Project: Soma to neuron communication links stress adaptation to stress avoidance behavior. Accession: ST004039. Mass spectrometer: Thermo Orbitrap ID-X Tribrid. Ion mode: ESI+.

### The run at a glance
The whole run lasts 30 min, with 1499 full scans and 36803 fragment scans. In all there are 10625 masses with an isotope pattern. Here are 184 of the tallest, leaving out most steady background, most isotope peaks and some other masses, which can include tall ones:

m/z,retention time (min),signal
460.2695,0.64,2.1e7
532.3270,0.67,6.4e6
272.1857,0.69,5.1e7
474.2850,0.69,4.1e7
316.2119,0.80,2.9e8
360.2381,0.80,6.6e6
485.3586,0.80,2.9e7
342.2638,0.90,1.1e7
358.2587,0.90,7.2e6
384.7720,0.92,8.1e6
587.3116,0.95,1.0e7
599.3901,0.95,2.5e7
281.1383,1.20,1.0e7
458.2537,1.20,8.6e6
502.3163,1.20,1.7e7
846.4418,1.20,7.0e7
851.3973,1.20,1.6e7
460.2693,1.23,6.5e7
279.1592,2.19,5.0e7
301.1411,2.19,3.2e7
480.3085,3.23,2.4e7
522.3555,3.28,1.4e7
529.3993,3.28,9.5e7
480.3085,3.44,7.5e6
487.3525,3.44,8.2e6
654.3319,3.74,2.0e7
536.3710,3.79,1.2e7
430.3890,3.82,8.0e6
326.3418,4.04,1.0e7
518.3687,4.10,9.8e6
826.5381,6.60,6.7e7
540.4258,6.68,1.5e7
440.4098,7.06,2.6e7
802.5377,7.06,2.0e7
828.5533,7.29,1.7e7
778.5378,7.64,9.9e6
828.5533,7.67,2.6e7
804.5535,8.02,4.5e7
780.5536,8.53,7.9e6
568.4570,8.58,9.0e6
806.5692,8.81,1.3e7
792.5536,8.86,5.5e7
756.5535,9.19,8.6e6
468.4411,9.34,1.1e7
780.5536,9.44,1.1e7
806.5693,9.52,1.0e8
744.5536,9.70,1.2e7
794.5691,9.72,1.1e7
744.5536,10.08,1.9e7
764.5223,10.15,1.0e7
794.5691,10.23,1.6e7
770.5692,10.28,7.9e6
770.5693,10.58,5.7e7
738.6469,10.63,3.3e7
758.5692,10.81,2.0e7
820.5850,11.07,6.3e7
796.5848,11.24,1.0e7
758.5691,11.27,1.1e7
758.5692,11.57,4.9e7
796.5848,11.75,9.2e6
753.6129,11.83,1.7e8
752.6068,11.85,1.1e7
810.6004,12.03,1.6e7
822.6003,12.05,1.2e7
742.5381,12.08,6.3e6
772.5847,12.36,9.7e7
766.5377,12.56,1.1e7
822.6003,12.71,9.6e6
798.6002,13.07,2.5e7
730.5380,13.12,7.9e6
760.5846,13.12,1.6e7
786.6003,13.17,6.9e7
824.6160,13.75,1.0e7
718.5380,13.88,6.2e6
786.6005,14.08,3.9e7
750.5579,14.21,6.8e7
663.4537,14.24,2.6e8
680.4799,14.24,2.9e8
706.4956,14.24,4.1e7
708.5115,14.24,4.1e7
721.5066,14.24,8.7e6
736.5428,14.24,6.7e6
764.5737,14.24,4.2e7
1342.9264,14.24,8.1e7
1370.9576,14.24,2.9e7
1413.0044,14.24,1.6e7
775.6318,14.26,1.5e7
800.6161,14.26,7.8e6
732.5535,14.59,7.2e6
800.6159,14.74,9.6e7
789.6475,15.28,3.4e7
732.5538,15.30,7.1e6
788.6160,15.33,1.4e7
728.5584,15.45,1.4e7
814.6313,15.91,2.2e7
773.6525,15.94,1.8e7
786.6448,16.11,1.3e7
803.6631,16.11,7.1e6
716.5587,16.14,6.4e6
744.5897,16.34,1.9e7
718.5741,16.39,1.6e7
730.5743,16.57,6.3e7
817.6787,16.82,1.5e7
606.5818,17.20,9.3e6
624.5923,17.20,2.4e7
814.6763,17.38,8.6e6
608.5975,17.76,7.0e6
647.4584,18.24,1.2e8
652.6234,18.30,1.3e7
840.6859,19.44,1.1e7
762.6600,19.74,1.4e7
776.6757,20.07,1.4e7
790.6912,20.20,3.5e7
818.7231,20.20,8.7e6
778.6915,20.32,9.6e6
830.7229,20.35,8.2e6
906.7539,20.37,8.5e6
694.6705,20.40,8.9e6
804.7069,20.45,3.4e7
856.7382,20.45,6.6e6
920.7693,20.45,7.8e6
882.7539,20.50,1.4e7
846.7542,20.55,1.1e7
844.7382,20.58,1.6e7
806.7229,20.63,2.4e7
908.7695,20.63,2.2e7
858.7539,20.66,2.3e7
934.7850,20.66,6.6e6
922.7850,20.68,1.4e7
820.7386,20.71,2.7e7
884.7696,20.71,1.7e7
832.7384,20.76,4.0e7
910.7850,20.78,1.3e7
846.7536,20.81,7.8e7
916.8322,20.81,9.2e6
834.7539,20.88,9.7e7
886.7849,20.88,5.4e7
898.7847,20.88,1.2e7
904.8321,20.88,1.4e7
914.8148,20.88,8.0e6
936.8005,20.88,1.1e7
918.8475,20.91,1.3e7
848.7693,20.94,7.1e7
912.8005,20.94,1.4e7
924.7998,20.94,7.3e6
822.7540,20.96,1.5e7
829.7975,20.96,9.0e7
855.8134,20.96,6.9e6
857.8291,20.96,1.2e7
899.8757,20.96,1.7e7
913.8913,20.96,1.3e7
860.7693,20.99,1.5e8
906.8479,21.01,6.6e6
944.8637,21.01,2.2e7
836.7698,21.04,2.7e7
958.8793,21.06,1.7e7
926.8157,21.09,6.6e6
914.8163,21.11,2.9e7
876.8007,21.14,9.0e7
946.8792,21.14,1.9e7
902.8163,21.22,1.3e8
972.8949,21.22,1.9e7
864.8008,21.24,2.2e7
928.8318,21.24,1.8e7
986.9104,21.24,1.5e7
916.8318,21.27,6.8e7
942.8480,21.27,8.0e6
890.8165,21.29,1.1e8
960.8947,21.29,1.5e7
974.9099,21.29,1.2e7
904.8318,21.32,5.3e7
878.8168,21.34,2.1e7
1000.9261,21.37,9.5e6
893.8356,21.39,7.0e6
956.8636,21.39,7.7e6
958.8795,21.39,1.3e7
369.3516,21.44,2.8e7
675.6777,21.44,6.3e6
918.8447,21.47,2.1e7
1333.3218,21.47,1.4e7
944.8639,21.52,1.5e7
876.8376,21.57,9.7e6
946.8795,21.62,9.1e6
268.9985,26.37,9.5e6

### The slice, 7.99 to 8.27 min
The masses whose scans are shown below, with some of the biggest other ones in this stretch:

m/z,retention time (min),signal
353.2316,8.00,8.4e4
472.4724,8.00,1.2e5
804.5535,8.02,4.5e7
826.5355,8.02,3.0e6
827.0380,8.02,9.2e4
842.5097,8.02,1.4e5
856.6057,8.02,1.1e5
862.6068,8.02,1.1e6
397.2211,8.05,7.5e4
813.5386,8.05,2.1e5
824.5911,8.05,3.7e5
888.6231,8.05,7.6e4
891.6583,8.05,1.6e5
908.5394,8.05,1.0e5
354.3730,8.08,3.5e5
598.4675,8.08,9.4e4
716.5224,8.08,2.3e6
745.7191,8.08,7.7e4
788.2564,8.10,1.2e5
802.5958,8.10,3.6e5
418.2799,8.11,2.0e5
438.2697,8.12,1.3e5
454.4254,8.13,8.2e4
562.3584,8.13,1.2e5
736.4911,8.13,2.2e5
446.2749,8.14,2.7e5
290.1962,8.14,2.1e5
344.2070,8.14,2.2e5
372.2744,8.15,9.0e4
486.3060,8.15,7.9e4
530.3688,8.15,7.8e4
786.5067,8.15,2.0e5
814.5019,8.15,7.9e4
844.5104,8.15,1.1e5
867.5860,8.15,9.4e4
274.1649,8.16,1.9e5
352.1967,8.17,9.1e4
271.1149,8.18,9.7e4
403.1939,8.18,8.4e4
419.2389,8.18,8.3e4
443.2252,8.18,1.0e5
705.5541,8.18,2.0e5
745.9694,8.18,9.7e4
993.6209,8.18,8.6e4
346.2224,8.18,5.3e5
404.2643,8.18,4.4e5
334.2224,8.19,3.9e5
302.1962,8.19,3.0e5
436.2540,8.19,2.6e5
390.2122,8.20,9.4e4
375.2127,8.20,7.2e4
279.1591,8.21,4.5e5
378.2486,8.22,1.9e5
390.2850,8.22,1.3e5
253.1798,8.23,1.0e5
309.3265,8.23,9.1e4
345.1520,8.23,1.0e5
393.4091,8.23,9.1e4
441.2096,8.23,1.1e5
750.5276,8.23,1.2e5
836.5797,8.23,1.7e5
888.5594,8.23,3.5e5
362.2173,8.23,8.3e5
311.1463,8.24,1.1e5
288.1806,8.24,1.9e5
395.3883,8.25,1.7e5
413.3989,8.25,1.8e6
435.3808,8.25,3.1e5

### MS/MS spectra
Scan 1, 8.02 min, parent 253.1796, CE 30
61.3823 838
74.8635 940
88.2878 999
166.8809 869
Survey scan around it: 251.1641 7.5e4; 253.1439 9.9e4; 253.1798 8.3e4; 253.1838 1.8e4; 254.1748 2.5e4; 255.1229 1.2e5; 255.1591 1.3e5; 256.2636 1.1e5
Composition C15H25O3+; not identified further. This scan alone may not settle the call. Much of the strong signal is not assigned to this ion. The spectrum may be mixed.

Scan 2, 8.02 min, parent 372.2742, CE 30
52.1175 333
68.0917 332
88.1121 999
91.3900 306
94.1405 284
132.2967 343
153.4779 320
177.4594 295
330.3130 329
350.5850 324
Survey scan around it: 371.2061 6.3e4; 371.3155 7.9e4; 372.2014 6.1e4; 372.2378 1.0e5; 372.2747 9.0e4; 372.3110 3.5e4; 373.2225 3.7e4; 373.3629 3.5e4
Composition C20H38NO5+; not identified further. This scan alone may not settle the call. Much of the strong signal is not assigned to this ion. The spectrum may be mixed.

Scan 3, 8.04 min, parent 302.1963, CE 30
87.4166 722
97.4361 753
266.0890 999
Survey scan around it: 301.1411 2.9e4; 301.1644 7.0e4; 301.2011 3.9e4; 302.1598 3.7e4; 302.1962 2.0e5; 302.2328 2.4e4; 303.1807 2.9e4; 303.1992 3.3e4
Best ion formula, uncertain: C15H28NO5+. This scan alone may not settle the call. Much of the strong signal is not assigned to this ion.

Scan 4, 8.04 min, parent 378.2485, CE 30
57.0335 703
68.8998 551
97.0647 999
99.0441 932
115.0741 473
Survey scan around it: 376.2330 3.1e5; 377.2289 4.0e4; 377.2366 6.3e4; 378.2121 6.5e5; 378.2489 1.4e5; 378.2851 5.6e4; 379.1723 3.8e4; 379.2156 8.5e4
Likely formula C18H32O7 ([M+NH4]+, ion C18H36NO7+). This scan alone may not settle the call. (p = 0.85) The spectrum may be mixed.
Fragment ions:
- 57.0335 = C3H5O+
- 97.0647 = C6H9O+
- 99.0441 = C5H7O2+

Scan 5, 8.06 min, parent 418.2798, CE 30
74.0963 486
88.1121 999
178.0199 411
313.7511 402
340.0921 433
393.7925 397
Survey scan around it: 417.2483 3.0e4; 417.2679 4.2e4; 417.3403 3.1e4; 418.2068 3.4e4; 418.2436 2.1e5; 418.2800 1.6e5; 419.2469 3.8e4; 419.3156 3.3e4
Best ion formula, uncertain: C21H40NO7+. This scan alone may not settle the call. Much of the strong signal is not assigned to this ion. The spectrum may be mixed.

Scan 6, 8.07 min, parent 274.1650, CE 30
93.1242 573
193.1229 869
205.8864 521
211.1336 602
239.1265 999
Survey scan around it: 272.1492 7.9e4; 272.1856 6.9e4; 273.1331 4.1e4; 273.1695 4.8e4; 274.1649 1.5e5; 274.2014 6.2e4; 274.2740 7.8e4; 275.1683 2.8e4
Composition C13H24NO5+; not identified further. This scan alone may not settle the call. (p = 0.93).
Fragment ions:
- 193.1229 = C12H17O2+
- 239.1265 = C13H19O4+

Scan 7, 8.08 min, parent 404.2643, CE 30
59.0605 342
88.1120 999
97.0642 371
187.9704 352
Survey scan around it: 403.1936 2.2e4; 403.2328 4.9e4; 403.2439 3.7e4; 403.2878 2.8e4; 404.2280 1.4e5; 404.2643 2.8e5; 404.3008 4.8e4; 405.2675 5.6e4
Best ion formula, uncertain: C20H38NO7+. This ion alone may not settle the call. (p = 0.75).
Fragment ions:
- 88.1120 = C5H14N+
- 97.0642 = C6H9O+

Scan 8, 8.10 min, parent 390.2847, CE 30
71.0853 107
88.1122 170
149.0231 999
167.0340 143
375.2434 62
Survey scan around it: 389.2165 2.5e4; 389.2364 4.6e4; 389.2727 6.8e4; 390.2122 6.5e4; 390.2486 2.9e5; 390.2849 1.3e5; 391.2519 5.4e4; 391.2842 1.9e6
Low-mass fragments fit 88.1122 C5H14N+, 71.0853 C5H11+. The spectrum may be mixed.

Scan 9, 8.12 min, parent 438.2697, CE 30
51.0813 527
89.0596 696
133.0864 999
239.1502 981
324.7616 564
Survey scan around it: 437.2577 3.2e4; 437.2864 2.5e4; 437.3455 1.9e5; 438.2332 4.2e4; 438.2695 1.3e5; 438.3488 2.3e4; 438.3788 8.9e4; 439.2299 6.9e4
Best ion formula, uncertain: C20H40NO9+. The call may need more than this one scan. The spectrum may be mixed.

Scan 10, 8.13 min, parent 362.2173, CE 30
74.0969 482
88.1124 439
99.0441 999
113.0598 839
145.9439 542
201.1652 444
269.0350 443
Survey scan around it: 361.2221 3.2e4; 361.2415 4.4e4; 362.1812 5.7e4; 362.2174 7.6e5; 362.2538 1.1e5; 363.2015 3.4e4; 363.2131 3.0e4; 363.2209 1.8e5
Best ion formula, uncertain: C17H32NO7+. This scan alone may not settle the call. (p = 0.77).
Fragment ions:
- 99.0441 = C5H7O2+
- 113.0598 = C6H9O2+

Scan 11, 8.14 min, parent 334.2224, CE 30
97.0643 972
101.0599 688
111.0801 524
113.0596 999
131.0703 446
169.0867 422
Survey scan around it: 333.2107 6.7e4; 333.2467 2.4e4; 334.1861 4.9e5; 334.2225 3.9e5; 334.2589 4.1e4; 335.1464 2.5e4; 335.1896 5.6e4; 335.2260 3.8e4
Likely formula C16H28O6 ([M+NH4]+, ion C16H32NO6+). (p = 0.75) The spectrum may be mixed.
Fragment ions:
- 97.0643 = C6H9O+
- 101.0599 = C5H9O2+
- 111.0801 = C7H11O+
- 113.0596 = C6H9O2+
- 131.0703 = C6H11O3+

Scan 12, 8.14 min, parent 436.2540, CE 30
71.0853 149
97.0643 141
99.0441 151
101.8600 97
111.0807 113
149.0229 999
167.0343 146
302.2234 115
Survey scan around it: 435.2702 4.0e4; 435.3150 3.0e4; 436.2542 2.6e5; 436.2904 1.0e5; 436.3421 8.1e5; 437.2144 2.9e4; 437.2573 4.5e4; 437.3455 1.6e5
Low-mass fragments fit 111.0807 C7H11O+, 99.0441 C5H7O2+, 97.0643 C6H9O+, 71.0853 C5H11+. The spectrum may be mixed.

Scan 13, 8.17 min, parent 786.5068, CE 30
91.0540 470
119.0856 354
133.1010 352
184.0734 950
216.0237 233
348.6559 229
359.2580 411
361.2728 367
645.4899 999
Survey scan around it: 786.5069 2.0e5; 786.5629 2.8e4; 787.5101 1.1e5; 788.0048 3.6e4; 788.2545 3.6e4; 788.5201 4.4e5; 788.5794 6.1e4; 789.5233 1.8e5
Composition C45H73NO8P+; not identified further. (p = 1.00).
Fragment ions:
- 91.0540 = C7H7+
- 119.0856 = C9H11+
- 133.1010 = C10H13+
- 184.0734 = C5H15NO4P+
- 359.2580 = C23H35O3+
- 361.2728 = C23H37O3+

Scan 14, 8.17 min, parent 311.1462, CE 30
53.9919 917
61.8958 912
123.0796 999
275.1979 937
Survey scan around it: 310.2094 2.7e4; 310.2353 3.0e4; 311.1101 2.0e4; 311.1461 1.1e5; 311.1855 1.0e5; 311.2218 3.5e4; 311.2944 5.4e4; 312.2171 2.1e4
Best ion formula, uncertain: C14H24NaO6+. This ion alone may not settle the call. Much of the strong signal is not assigned to this ion. The spectrum may be mixed.

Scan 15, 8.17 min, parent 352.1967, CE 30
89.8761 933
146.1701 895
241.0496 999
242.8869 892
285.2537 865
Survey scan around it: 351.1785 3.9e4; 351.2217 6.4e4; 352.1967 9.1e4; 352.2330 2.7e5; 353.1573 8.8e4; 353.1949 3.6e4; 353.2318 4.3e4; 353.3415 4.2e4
Composition C15H30NO8+; not identified further. This ion alone may not settle the call. Much of the strong signal is not assigned to this ion. The spectrum may be mixed.

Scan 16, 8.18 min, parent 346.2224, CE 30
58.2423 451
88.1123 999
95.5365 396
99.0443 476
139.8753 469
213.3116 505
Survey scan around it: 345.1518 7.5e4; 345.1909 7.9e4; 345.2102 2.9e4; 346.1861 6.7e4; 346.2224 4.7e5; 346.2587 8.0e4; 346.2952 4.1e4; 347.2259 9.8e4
Best ion formula, uncertain: C17H32NO6+. Much of the strong signal is not assigned to this ion.

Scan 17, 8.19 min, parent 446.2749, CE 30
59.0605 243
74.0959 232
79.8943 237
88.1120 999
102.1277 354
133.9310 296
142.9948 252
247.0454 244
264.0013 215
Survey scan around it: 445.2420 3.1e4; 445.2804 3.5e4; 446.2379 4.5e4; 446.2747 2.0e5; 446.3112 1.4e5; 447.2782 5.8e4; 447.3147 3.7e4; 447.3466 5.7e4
Low-mass fragments fit 102.1277 C6H16N+, 88.1120 C5H14N+, 74.0959 C4H12N+, 59.0605 C2H7N2+. The spectrum may be mixed.

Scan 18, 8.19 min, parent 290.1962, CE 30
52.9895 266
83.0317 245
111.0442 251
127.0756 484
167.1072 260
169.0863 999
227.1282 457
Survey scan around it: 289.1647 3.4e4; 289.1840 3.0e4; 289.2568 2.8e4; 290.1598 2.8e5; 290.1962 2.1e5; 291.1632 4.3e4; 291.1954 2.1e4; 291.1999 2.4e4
Likely formula C14H24O5 ([M+NH4]+, ion C14H28NO5+). Much of the strong signal is not assigned to this ion. The spectrum may be mixed.

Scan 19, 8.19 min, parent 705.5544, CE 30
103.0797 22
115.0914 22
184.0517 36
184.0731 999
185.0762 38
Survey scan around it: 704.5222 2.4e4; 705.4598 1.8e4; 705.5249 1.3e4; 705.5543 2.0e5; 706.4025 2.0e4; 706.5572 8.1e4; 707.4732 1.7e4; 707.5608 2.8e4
Best ion formula, uncertain: C38H78N2O7P+. (p = 0.66).
Fragment ions:
- 184.0731 = C5H15NO4P+

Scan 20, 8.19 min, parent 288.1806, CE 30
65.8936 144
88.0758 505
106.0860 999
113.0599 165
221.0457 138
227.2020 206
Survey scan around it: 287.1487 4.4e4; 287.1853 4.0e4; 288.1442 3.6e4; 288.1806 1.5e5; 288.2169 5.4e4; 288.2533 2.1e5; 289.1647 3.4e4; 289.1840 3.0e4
Composition C14H26NO5+; not identified further. This scan alone may not settle the call. (p = 0.96) The spectrum may be mixed.
Fragment ions:
- 88.0758 = C4H10NO+
- 106.0860 = C4H12NO2+
- 113.0599 = C6H9O2+

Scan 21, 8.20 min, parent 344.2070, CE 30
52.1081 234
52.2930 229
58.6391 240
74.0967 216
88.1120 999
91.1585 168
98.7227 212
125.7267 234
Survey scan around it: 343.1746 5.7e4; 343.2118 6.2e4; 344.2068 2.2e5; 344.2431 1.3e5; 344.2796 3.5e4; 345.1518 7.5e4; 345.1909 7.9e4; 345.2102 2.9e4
Best ion formula, uncertain: C17H30NO6+. This ion alone may not settle the call. Much of the strong signal is not assigned to this ion.

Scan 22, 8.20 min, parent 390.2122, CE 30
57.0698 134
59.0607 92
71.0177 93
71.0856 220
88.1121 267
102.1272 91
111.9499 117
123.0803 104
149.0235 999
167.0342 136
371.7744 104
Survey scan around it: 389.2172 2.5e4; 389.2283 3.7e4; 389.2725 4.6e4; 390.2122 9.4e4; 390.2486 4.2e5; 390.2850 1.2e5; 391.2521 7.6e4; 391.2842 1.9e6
Low-mass fragments fit 123.0803 C8H11O+, 102.1272 C6H16N+, 88.1121 C5H14N+, 71.0856 C5H11+, 59.0607 C2H7N2+, 57.0698 C4H9+. The spectrum may be mixed.

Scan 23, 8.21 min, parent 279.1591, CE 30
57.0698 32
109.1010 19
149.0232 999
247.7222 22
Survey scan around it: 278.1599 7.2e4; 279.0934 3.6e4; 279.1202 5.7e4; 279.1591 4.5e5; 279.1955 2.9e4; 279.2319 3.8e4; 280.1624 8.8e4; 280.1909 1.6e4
Likely formula C16H22O4 ([M+H]+, ion C16H23O4+). (p = 0.73). Likely class: Benzene and substituted derivatives.
Fragment ions:
- 149.0232 = C8H5O3+
Possible structures for C16H22O4 [M+H]+ (probability):
- Dibutyl phthalate, CCCCOC(=O)c1ccccc1C(=O)OCCCC, p=0.26
- Diisobutyl phthalate, CC(C)COC(=O)c1ccccc1C(=O)OCC(C)C, p=0.07
- Octyl hydrogen phthalate, CCCCCCCCOC(=O)c1ccccc1C(=O)O, p=0.04
- not listed, p=0.63

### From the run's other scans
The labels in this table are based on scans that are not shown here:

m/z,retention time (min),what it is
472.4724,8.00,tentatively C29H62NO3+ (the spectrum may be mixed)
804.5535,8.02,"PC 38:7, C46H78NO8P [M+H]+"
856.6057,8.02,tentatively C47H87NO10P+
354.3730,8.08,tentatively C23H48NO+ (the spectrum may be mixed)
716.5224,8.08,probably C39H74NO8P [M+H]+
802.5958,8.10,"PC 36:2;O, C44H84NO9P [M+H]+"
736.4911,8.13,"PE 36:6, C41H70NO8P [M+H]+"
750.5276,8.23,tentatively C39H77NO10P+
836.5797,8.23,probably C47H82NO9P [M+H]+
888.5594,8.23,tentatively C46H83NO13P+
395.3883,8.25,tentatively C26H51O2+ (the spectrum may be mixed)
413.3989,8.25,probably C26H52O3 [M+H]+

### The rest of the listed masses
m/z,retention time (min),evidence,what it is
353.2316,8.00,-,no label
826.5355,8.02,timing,probably [M+Na]+ of the molecule that gives 804.5535 (PC 38:7)
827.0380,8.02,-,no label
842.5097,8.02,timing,probably [M+K]+ of the molecule that gives 804.5535 (PC 38:7)
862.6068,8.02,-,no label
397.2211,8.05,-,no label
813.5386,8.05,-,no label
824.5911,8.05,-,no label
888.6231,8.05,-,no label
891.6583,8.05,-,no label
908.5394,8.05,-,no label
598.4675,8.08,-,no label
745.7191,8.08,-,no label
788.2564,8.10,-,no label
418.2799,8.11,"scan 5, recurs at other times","tentatively C21H40NO7+ (the spectrum may be mixed) (perhaps background, or a peak's tail)"
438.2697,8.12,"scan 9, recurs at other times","tentatively C20H40NO9+ (the spectrum may be mixed) (perhaps background, or a peak's tail)"
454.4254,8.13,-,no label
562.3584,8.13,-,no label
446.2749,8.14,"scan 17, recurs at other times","no label (perhaps background, or a peak's tail)"
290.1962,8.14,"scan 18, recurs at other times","probably C14H24O5 [M+NH4]+ (the spectrum may be mixed) (perhaps background, or a peak's tail)"
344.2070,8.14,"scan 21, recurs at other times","tentatively C17H30NO6+ (the spectrum may be mixed) (perhaps background, or a peak's tail)"
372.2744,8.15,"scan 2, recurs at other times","probably C20H38NO5+ (the spectrum may be mixed) (perhaps background, or a peak's tail)"
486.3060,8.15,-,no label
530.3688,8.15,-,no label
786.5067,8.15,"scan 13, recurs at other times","C45H73NO8P+ (perhaps background, or a peak's tail)"
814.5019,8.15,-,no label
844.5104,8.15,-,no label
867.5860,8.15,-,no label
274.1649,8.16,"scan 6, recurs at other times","probably C13H24NO5+ (perhaps background, or a peak's tail)"
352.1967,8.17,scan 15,probably C15H30NO8+ (the spectrum may be mixed)
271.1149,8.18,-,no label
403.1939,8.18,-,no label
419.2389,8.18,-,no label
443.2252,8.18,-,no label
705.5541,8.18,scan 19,tentatively C38H78N2O7P+
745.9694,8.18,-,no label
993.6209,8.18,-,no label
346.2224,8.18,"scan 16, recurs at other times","tentatively C17H32NO6+ (the spectrum may be mixed) (perhaps background, or a peak's tail)"
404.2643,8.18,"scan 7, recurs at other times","tentatively C20H38NO7+ (perhaps background, or a peak's tail)"
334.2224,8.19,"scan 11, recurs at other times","probably C16H28O6 [M+NH4]+ (the spectrum may be mixed) (perhaps background, or a peak's tail)"
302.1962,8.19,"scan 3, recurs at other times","tentatively C15H28NO5+ (the spectrum may be mixed) (perhaps background, or a peak's tail)"
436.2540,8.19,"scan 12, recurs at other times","no label (perhaps background, or a peak's tail)"
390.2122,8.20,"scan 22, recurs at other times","no label (perhaps background, or a peak's tail)"
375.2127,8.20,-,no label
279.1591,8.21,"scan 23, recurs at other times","probably C16H22O4 [M+H]+ (perhaps background, or a peak's tail)"
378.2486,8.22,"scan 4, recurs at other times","probably C18H32O7 [M+NH4]+ (the spectrum may be mixed) (perhaps background, or a peak's tail)"
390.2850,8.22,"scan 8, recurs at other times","no label (perhaps background, or a peak's tail)"
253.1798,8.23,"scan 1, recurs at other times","probably C15H25O3+ (the spectrum may be mixed) (perhaps background, or a peak's tail)"
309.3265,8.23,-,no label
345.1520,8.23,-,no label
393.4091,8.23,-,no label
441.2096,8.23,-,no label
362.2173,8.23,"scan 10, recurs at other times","tentatively C17H32NO7+ (perhaps background, or a peak's tail)"
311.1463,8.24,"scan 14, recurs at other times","tentatively C14H24NaO6+ (the spectrum may be mixed) (perhaps background, or a peak's tail)"
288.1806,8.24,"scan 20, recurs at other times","probably C14H26NO5+ (the spectrum may be mixed) (perhaps background, or a peak's tail)"
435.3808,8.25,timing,probably [M+Na]+ of the molecule that gives 413.3989 (C26H52O3)

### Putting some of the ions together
- At 8.02 min, 3 masses probably come from one molecule, PC 38:7 (C46H78NO8P): 804.5535 [M+H]+, 826.5355 [M+Na]+ and 842.5097 [M+K]+.
- At 8.25 min, 2 masses probably come from one molecule, C26H52O3: 413.3989 [M+H]+ and 435.3808 [M+Na]+.